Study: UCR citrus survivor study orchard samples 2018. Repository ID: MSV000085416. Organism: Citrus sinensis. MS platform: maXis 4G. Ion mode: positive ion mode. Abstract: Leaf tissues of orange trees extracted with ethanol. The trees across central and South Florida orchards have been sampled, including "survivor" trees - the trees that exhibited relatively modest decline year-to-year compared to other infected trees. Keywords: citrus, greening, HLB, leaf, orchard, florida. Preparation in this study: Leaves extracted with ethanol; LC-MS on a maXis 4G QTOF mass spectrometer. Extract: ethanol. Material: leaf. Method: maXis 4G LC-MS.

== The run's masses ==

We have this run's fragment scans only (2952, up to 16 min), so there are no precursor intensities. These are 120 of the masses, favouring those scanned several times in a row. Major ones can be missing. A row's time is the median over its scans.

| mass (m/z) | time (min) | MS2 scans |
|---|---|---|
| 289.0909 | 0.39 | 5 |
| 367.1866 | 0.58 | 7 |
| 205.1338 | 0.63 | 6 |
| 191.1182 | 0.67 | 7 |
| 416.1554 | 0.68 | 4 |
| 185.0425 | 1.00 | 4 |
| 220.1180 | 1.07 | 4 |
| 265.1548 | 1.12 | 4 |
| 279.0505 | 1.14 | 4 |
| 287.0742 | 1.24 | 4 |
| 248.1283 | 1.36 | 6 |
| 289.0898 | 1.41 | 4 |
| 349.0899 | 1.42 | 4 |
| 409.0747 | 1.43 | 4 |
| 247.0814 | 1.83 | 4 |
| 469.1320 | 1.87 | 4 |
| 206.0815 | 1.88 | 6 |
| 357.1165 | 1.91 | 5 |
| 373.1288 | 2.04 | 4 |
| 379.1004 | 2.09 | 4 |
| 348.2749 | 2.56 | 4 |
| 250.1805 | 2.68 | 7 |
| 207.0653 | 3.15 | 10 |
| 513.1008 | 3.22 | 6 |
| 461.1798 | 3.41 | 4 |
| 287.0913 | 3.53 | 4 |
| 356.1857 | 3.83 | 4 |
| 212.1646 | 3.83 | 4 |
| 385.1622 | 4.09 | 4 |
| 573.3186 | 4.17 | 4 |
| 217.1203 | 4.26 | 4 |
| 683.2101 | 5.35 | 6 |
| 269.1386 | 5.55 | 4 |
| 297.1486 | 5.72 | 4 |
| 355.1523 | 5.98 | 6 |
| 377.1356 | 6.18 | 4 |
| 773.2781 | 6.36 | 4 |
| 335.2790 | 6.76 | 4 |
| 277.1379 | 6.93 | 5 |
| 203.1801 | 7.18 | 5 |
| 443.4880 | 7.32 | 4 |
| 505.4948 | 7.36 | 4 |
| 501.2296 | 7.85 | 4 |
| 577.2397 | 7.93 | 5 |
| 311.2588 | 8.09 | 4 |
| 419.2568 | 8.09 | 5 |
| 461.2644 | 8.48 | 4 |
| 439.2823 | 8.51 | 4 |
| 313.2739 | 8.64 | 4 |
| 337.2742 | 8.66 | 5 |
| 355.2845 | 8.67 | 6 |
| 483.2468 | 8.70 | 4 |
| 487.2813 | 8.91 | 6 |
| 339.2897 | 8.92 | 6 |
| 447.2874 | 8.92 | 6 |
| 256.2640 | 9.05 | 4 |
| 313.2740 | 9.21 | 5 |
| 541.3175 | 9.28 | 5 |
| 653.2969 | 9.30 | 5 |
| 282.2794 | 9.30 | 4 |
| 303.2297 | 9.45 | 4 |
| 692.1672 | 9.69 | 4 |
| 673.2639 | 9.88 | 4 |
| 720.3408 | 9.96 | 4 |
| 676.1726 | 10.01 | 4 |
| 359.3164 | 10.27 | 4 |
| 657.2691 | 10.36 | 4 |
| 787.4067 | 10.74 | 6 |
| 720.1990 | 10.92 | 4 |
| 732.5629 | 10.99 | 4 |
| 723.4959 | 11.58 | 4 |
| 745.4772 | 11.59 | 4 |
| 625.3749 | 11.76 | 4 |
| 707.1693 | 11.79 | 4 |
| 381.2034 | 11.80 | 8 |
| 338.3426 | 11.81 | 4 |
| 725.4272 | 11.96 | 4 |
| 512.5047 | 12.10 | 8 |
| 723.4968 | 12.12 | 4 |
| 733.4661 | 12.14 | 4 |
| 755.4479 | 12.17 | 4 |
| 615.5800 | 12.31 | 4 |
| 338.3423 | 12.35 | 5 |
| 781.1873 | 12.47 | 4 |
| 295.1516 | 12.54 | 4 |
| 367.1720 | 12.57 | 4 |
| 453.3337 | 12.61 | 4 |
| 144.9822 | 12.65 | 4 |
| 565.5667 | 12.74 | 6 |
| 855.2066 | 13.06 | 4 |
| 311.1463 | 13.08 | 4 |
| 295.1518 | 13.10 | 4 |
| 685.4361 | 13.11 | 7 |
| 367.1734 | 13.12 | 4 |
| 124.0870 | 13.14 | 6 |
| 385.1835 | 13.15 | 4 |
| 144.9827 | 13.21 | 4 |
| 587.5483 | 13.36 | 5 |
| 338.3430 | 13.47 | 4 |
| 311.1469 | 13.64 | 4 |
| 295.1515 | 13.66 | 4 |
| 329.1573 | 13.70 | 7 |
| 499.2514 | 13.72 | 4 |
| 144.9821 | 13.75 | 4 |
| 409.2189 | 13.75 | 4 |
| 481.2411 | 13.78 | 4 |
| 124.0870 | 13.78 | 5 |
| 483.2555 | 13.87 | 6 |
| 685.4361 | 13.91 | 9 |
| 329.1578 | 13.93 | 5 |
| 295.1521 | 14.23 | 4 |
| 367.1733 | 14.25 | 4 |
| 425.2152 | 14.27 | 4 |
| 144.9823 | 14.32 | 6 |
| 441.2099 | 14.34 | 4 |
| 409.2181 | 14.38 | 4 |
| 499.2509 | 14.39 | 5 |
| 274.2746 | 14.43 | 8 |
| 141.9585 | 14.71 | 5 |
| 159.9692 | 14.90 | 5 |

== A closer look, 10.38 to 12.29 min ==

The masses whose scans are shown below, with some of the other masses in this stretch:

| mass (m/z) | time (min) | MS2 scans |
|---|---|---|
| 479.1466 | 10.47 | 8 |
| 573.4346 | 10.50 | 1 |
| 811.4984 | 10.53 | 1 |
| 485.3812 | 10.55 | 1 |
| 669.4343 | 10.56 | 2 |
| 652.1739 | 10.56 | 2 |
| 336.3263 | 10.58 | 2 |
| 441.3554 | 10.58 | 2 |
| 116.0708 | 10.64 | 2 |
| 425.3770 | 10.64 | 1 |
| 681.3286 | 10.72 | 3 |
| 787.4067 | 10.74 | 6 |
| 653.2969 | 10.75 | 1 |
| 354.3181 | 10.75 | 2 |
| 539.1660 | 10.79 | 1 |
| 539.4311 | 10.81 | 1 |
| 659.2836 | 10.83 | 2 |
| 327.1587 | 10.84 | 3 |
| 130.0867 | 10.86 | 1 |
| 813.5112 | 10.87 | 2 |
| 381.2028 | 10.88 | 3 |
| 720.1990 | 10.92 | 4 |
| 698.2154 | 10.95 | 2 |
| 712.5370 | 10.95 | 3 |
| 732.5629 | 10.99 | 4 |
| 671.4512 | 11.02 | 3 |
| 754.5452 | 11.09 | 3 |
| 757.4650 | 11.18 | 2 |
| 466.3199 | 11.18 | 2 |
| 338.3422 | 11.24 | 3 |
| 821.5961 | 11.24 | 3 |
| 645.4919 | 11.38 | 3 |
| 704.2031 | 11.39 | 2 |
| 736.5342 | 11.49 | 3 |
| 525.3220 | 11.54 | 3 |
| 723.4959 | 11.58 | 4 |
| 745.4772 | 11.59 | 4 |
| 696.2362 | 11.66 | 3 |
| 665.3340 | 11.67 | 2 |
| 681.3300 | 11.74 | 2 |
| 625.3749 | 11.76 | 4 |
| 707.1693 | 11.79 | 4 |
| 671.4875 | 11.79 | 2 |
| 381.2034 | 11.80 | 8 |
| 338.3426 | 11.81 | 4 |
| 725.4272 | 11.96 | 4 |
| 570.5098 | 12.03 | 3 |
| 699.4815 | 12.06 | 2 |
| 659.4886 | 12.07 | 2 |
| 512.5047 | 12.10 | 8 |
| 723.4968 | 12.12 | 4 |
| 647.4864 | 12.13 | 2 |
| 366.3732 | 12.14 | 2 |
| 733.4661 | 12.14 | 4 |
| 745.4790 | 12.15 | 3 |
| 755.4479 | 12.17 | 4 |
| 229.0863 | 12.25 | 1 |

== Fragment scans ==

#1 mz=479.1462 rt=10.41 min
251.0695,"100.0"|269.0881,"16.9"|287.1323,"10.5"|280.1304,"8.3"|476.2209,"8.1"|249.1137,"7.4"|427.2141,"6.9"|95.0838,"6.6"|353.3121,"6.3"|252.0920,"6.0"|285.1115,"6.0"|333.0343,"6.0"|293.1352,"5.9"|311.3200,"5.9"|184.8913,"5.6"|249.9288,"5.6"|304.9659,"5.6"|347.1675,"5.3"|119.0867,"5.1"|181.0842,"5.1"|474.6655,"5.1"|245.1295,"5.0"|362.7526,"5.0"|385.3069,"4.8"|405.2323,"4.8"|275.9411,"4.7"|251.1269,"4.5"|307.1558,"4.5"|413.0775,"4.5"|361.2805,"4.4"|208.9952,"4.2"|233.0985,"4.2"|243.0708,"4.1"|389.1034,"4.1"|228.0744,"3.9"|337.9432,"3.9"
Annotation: Ion formula C28H24NaO6+; adduct and structure open. This scan alone may not settle the call. Confidence 0.97.
Assigned peaks:
181.0842 C8H14NaO3+
251.0695 C16H11O3+
285.1115 C17H17O4+
389.1034 C23H17O6+ loss of C5H7Na

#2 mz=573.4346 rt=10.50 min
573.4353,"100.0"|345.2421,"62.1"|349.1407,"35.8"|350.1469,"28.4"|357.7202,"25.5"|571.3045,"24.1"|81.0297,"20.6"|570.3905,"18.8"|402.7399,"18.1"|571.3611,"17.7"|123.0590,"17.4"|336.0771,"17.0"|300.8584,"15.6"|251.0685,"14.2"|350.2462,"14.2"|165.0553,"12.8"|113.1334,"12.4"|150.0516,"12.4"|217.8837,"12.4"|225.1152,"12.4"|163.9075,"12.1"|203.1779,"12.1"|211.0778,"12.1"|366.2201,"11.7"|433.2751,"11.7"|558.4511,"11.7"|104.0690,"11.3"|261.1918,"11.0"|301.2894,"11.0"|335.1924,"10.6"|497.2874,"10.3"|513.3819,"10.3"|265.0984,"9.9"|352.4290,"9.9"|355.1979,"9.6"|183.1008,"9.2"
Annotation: Tentative composition C30H62NaO8+. This ion alone may not settle the call. Much of the strong signal is not assigned to this ion.

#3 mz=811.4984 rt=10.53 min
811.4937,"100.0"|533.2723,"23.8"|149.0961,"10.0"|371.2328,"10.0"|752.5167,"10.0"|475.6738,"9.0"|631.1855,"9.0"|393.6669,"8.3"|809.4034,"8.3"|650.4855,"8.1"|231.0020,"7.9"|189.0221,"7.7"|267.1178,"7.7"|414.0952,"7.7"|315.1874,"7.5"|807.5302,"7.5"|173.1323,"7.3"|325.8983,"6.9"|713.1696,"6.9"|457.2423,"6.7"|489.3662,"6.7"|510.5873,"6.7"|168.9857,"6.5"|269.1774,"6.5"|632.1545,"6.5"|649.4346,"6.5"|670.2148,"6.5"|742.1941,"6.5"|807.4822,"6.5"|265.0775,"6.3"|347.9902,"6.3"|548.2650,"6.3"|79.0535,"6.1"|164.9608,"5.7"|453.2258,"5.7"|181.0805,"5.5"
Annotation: Tentative composition C45H72NaO11+. This scan alone may not settle the call.

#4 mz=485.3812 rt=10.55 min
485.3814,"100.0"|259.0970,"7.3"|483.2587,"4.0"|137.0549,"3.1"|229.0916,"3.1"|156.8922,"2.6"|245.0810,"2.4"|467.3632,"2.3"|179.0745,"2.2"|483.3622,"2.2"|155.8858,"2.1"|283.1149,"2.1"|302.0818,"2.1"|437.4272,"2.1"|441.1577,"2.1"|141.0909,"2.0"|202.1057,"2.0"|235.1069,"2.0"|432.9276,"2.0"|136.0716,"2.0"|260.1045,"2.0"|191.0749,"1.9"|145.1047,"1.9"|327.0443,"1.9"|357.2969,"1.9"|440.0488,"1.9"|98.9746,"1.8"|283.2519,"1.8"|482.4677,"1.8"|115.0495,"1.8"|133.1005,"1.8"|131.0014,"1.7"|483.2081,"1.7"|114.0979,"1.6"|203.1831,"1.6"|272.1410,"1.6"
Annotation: Tentative composition C26H54NaO6+. This ion alone may not settle the call.

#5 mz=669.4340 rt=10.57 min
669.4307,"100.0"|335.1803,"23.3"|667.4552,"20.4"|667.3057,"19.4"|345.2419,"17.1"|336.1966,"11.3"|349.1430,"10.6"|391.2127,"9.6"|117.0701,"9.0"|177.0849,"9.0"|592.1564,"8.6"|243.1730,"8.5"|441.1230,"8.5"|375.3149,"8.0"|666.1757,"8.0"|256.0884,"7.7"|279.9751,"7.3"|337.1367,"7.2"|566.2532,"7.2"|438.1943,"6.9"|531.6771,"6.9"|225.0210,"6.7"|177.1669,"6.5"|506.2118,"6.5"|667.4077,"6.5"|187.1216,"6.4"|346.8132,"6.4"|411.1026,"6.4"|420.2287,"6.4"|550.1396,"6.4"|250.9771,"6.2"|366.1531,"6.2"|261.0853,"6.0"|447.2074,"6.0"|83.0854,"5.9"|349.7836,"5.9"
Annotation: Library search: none. No confident formula. Fragments with one fitting formula: 117.0701 C9H9+, 83.0854 C6H11+.

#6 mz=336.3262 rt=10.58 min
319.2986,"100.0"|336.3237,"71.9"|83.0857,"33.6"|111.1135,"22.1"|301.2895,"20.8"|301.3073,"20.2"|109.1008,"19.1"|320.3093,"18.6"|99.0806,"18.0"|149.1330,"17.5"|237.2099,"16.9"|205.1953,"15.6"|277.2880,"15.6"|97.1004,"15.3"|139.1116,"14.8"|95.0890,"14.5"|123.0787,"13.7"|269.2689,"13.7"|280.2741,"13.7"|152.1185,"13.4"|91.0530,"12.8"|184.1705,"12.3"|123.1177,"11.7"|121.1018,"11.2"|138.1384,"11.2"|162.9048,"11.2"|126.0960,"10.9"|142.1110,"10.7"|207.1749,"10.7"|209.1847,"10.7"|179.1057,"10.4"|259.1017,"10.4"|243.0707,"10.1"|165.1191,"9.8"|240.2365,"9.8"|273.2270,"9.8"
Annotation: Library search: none. Ranked ion formulas (unconfirmed): C22H42NO+, score 0.91. The first would be C22H41NO as [M+H]+. Assuming C22H42NO+: peaks explained: 319.2986 C22H39O+, 301.2895 C22H37+, 277.2880 C20H37+, 207.1749 C14H23O+, 205.1953 C15H25+, 149.1330 C11H17+, 139.1116 C9H15O+, 121.1018 C9H13+, 109.1008 C8H13+, 99.0806 C6H11O+, 97.1004 C7H13+, 83.0857 C6H11+. Losses from the precursor: NH3 to 319.2986, H2O + NH3 to 301.2895.

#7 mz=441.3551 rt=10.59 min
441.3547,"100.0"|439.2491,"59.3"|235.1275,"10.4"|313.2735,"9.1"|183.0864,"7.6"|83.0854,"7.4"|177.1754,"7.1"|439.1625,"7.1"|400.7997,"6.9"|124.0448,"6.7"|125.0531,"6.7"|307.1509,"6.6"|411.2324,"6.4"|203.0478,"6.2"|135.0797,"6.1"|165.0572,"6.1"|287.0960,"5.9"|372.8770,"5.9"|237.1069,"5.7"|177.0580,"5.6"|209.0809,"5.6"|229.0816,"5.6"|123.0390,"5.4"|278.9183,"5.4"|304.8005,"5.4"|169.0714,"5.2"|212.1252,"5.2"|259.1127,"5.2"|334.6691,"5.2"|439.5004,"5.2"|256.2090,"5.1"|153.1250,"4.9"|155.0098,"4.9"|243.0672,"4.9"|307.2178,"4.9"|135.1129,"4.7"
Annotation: Tentative composition C24H50NaO5+. This ion alone may not settle the call.

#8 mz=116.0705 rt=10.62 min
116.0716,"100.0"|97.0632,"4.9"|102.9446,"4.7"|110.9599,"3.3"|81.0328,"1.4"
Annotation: Tentative composition C5H10NO2+.

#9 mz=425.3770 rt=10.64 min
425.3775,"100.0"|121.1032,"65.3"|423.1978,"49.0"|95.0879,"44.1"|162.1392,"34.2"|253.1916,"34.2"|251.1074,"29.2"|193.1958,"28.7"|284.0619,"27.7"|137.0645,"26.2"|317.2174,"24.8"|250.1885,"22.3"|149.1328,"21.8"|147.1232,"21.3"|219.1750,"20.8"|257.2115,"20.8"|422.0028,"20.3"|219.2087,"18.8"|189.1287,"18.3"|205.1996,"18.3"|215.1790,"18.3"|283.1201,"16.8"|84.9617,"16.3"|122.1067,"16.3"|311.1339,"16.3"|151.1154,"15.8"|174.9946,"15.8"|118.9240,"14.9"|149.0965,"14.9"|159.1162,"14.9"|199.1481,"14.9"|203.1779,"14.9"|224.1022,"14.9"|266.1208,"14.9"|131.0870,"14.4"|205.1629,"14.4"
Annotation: Tentative composition C30H49O+. Much of the strong signal is not assigned to this ion.

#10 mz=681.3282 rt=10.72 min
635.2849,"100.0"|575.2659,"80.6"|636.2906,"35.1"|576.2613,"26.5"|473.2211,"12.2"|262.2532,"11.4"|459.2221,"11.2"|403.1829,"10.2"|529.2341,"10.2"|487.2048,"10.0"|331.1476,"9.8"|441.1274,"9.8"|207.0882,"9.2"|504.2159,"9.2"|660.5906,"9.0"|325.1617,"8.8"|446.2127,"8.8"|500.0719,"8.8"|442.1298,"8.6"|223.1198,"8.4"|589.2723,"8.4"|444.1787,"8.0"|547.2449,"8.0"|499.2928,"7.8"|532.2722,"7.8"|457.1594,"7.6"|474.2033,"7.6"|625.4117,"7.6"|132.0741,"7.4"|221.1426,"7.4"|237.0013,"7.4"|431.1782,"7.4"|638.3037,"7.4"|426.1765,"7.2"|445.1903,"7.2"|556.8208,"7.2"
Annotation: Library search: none. No confident formula. Losses from the precursor: C2H6O to 635.2849.

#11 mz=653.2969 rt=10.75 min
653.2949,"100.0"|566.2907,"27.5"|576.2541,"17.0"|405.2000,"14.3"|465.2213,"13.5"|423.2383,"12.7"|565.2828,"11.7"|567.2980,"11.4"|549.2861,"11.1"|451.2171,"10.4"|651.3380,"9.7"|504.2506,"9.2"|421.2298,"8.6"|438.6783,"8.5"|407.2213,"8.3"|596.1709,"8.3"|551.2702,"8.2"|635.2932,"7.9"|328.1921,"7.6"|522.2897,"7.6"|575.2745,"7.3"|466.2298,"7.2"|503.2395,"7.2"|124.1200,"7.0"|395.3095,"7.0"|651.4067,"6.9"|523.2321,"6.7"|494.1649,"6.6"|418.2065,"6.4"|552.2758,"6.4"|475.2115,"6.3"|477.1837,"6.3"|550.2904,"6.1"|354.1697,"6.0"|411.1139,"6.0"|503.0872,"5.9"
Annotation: C37H41N4O7+; most likely C37H40N4O7 as [M+H]+. No structure assigned. This scan alone may not settle the call. Confidence 0.71.
Assigned peaks:
328.1921 C23H24N2+•
354.1697 C21H24NO4+
405.2000 C21H29N2O6+
451.2171 C21H31N4O7+
465.2213 C35H29O+
466.2298 C35H30O+•
477.1837 C35H25O2+
503.2395 C29H33N3O5+•
522.2897 C34H38N2O3+•
523.2321 C31H31N4O4+
552.2758 C35H38NO5+
565.2828 C34H37N4O4+ loss of C3H4O3
566.2907 C36H40NO5+ loss of CHN3O2
567.2980 C34H39N4O4+ loss of C3H2O3
575.2745 C33H39N2O7+ loss of C4H2N2
653.2949 C37H41N4O7+ precursor
Ranked candidates for C37H40N4O7 [M+H]+:
0.15 Haplophytine, COc1c(C23CCN(C)C4(CCC(=O)N4c4c(O)cccc42)C3=O)cc2c(c1OC)N(C)C1C=CC34CCCN5CCC21C53OC(=O)C4
0.05 COc1c(C23CCN(C)C45CCC(=O)N(c6c(O)cccc62)C34O5)cc2c(c1OC)N(C)C1C=CC34CCCN5CCC21C53OC(=O)C4
0.80 other

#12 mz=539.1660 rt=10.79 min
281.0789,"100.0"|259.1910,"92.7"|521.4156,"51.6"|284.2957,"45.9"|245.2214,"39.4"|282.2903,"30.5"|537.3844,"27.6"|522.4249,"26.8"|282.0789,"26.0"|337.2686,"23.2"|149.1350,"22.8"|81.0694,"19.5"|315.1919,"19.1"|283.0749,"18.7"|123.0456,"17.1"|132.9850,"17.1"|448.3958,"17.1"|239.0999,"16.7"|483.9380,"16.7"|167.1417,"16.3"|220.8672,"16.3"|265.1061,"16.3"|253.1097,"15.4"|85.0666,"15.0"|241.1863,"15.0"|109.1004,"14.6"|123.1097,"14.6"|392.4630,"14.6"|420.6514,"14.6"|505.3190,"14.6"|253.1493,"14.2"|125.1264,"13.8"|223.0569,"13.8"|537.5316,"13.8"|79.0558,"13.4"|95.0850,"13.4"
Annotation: Ion formula C30H28NaO8+; adduct and structure open. This scan alone may not settle the call. Much of the strong signal is not assigned to this ion.

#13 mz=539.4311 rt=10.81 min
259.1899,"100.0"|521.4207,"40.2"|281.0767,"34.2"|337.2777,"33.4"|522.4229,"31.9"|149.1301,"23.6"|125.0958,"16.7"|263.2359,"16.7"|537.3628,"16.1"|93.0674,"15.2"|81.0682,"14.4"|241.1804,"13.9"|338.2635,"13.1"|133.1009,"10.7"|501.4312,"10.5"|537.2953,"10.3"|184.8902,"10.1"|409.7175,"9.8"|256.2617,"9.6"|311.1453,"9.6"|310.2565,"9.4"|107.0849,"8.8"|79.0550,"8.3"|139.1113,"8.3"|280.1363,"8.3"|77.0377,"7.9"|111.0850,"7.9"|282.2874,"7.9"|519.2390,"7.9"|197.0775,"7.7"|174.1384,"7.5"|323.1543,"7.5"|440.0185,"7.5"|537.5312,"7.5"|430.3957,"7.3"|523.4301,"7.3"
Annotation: Tentative composition C32H59O6+.

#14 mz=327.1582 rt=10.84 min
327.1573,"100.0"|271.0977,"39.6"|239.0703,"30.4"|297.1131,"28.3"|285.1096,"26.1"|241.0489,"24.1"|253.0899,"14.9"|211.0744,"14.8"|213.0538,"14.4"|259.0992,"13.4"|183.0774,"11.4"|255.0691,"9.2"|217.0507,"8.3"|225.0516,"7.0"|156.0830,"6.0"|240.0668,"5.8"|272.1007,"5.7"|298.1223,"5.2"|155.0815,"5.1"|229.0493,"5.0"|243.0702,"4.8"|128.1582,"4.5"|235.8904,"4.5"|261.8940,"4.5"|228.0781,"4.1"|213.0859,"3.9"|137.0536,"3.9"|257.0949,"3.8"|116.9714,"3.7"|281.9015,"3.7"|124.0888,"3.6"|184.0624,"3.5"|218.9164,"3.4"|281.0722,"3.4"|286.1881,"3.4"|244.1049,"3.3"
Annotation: Ion formula C20H23O4+; adduct and structure open. This scan alone may not settle the call.

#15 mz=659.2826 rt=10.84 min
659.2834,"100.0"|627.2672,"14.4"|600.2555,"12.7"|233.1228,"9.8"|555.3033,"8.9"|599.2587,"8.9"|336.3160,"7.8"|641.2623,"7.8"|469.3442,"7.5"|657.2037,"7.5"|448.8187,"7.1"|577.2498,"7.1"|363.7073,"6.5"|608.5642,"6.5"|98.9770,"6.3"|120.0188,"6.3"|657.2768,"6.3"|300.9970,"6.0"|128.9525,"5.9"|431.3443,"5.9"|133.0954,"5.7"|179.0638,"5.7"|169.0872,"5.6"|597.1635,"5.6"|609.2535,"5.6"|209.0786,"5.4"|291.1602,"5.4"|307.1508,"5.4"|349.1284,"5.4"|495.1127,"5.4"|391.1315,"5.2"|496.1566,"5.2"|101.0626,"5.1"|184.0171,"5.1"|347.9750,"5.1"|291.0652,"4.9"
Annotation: Tentative composition C36H44NaO10+. This scan alone may not settle the call.

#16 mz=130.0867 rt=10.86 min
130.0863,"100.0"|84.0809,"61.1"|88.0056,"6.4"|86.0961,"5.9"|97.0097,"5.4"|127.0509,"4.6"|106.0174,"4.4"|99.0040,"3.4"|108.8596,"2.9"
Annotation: C6H12NO2+; most likely C6H11NO2 as [M+H]+. No structure assigned. Confidence 0.97.
Assigned peaks:
84.0809 C5H10N+ loss of CH2O2
86.0961 C5H12N+ loss of CO2
130.0863 C6H12NO2+ precursor
Ranked candidates for C6H11NO2 [M+H]+:
0.38 cycloleucine, NC1(C(=O)O)CCCC1
0.62 other

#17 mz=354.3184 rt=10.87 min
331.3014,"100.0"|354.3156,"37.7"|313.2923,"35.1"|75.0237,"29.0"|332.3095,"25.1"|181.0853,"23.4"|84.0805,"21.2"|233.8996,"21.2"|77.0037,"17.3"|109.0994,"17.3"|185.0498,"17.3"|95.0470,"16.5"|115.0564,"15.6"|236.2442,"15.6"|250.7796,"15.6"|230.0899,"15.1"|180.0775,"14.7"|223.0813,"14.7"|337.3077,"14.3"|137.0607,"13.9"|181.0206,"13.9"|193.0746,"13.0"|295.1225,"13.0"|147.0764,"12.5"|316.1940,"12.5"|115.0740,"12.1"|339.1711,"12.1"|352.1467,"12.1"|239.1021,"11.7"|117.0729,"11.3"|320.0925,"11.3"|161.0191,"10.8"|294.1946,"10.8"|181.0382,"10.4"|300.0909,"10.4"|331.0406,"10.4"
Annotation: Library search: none. No confident formula. Fragments with one fitting formula: 147.0764 C5H11N2O3+, 84.0805 C5H10N+. Commonly read as 84.0805 (lysine or pipecolate immonium), though other structures fit.

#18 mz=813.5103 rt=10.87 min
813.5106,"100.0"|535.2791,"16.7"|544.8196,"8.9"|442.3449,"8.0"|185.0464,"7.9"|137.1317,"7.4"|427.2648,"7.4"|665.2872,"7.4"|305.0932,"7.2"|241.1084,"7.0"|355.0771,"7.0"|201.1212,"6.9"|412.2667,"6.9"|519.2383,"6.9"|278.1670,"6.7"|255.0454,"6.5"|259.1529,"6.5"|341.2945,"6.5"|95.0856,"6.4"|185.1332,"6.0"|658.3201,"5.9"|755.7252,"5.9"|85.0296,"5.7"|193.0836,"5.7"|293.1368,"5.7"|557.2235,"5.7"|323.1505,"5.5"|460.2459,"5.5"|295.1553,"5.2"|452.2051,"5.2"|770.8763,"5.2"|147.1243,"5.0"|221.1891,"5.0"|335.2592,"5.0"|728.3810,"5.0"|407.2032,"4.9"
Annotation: Tentative composition C45H74NaO11+. This scan alone may not settle the call.

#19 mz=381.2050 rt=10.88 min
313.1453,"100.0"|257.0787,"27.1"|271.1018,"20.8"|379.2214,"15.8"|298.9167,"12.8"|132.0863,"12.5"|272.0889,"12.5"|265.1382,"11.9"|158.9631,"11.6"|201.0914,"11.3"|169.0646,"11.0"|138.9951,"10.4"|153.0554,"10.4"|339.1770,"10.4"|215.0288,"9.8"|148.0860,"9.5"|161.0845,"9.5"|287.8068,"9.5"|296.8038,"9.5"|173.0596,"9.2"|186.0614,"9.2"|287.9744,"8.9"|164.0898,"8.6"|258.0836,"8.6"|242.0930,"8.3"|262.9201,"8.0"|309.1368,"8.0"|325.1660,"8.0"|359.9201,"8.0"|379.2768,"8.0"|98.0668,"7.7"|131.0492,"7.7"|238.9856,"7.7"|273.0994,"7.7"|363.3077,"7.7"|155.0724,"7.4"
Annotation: Tentative composition C22H30NaO4+. This scan alone may not settle the call.

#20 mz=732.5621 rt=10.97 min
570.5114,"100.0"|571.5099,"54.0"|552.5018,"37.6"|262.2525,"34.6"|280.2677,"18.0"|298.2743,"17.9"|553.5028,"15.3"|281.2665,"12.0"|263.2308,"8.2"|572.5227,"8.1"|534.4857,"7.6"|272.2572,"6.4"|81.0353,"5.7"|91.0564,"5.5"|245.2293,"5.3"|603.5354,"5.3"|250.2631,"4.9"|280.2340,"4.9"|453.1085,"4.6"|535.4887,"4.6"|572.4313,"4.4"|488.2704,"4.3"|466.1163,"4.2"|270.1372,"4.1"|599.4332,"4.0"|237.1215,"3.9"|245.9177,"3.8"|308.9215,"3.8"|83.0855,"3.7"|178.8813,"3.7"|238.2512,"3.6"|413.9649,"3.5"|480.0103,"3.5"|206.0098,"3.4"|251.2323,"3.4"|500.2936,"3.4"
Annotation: C40H78NO10+; most likely C40H77NO10 as [M+H]+. No structure assigned. Confidence 0.95. Likely class: Sphingolipids.
Assigned peaks:
262.2525 C18H32N+
272.2572 C16H34NO2+
298.2743 C18H36NO2+
534.4857 C34H64NO3+
535.4887 C38H63O+
570.5114 C34H68NO5+
571.5099 C38H67O3+
572.5227 C34H70NO5+
603.5354 C39H71O4+

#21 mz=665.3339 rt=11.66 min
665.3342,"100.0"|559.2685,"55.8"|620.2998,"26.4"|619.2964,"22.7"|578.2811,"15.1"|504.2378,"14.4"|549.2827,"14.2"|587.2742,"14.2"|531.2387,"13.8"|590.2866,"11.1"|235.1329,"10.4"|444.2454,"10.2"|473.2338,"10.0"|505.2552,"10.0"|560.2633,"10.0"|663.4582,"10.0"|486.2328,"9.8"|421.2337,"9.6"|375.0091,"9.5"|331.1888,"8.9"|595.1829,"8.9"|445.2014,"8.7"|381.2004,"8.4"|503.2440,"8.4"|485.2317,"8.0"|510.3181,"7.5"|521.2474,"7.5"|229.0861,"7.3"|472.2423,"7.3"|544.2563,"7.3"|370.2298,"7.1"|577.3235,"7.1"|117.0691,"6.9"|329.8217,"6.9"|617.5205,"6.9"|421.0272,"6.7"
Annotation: Ion C37H42FN8O3+; neutral C37H41FN8O3, RDBE 21; structure open.
Assigned peaks:
117.0691 C9H9+
229.0861 C14H13O3+
235.1329 C14H19O3+
381.2004 C28H26F+
486.2328 C33H29FN3+
559.2685 C35H35N4O3+
560.2633 C34H34N5O3+
587.2742 C35H35N6O3+ loss of C2H7FN2
590.2866 C34H36N7O3+ loss of C3H6FN
619.2964 C35H36FN8O2+ loss of C2H6O
665.3342 C37H42FN8O3+ precursor

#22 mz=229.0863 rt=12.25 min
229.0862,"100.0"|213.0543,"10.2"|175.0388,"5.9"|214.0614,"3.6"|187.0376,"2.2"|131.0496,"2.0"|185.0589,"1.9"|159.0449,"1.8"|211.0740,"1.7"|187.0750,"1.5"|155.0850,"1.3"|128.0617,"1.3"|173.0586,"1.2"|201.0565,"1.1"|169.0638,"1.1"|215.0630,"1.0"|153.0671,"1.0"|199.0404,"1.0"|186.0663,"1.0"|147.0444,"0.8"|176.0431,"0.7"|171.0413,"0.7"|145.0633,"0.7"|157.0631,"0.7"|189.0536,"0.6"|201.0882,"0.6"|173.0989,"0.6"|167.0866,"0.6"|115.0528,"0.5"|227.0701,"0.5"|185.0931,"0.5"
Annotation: Ion formula C14H13O3+; adduct and structure open. Confidence 1.00.
Assigned peaks:
128.0617 C10H8+•
131.0496 C9H7O+ loss of C5H6O2
147.0444 C9H7O2+ loss of C5H6O
155.0850 C12H11+ loss of C2H2O3
169.0638 C12H9O+ loss of C2H4O2
173.0586 C11H9O2+ loss of C3H4O
175.0388 C10H7O3+ loss of C4H6
185.0589 C12H9O2+ loss of C2H4O
187.0750 C12H11O2+ loss of C2H2O
189.0536 C11H9O3+ loss of C3H4
213.0543 C13H9O3+ loss of CH4
214.0614 C13H10O3+•
229.0862 C14H13O3+ precursor

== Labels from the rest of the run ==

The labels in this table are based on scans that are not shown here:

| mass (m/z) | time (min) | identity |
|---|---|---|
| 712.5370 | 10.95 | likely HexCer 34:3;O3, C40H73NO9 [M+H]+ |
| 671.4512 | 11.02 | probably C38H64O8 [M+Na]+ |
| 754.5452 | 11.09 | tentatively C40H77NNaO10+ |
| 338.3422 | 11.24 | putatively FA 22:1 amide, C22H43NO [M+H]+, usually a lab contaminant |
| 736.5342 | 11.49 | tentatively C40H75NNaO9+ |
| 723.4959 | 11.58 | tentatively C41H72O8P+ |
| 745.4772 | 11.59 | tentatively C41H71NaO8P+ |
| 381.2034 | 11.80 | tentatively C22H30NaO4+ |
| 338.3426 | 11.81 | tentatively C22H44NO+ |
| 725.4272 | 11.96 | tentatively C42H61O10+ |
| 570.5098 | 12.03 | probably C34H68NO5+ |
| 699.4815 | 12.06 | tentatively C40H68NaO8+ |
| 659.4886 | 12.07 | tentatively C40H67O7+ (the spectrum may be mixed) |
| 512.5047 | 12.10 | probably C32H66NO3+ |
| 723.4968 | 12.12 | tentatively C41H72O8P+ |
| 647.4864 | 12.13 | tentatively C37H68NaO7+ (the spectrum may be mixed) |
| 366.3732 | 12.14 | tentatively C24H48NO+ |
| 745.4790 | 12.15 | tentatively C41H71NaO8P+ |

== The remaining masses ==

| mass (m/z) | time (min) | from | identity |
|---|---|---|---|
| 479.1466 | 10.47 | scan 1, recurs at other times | probably C28H24NaO6+ (perhaps background, or a peak's tail) |
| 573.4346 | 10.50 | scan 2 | tentatively C30H62NaO8+ (the spectrum may be mixed), in a PEG-type series, so probably a contaminant |
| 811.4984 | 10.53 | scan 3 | tentatively C45H72NaO11+ |
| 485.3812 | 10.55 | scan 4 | tentatively C26H54NaO6+, in a PEG-type series, so probably a contaminant |
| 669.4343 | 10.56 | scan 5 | unassigned |
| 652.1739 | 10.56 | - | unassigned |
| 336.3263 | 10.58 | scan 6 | unassigned |
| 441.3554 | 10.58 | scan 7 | tentatively C24H50NaO5+, in a PEG-type series, so probably a contaminant |
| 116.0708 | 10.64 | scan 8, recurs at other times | tentatively C5H10NO2+ (perhaps background, or a peak's tail) |
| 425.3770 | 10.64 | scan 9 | tentatively C30H49O+ (the spectrum may be mixed) |
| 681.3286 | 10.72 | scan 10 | unassigned |
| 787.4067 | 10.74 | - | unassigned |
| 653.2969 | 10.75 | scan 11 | probably C37H40N4O7 [M+H]+ |
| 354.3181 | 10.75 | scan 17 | unassigned |
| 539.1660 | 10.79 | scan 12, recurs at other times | probably C30H28NaO8+ (the spectrum may be mixed) (perhaps background, or a peak's tail) |
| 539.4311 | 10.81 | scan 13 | tentatively C32H59O6+ |
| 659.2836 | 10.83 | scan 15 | tentatively C36H44NaO10+ |
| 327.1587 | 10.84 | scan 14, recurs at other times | probably C20H23O4+ (perhaps background, or a peak's tail) |
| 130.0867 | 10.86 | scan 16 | probably C6H11NO2 [M+H]+ |
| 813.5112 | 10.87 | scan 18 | tentatively C45H74NaO11+ |
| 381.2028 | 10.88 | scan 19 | tentatively C22H30NaO4+ |
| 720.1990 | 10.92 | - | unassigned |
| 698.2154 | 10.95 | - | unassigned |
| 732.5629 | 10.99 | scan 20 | probably C40H77NO10 [M+H]+ |
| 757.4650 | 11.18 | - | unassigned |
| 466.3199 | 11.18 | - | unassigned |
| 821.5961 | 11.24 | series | likely an ethoxylated polymer, one of a series 44.026 Da apart in neutral mass |
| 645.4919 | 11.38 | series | likely an ethoxylated polymer, one of a series 44.026 Da apart in neutral mass |
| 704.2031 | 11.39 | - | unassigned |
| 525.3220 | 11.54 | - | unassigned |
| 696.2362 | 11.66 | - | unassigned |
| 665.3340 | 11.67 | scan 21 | C37H42FN8O3+ |
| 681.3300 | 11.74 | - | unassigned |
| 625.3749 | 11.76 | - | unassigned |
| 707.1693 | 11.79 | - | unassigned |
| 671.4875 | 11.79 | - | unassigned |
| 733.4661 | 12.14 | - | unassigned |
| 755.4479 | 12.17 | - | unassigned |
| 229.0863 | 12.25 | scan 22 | C14H13O3+ |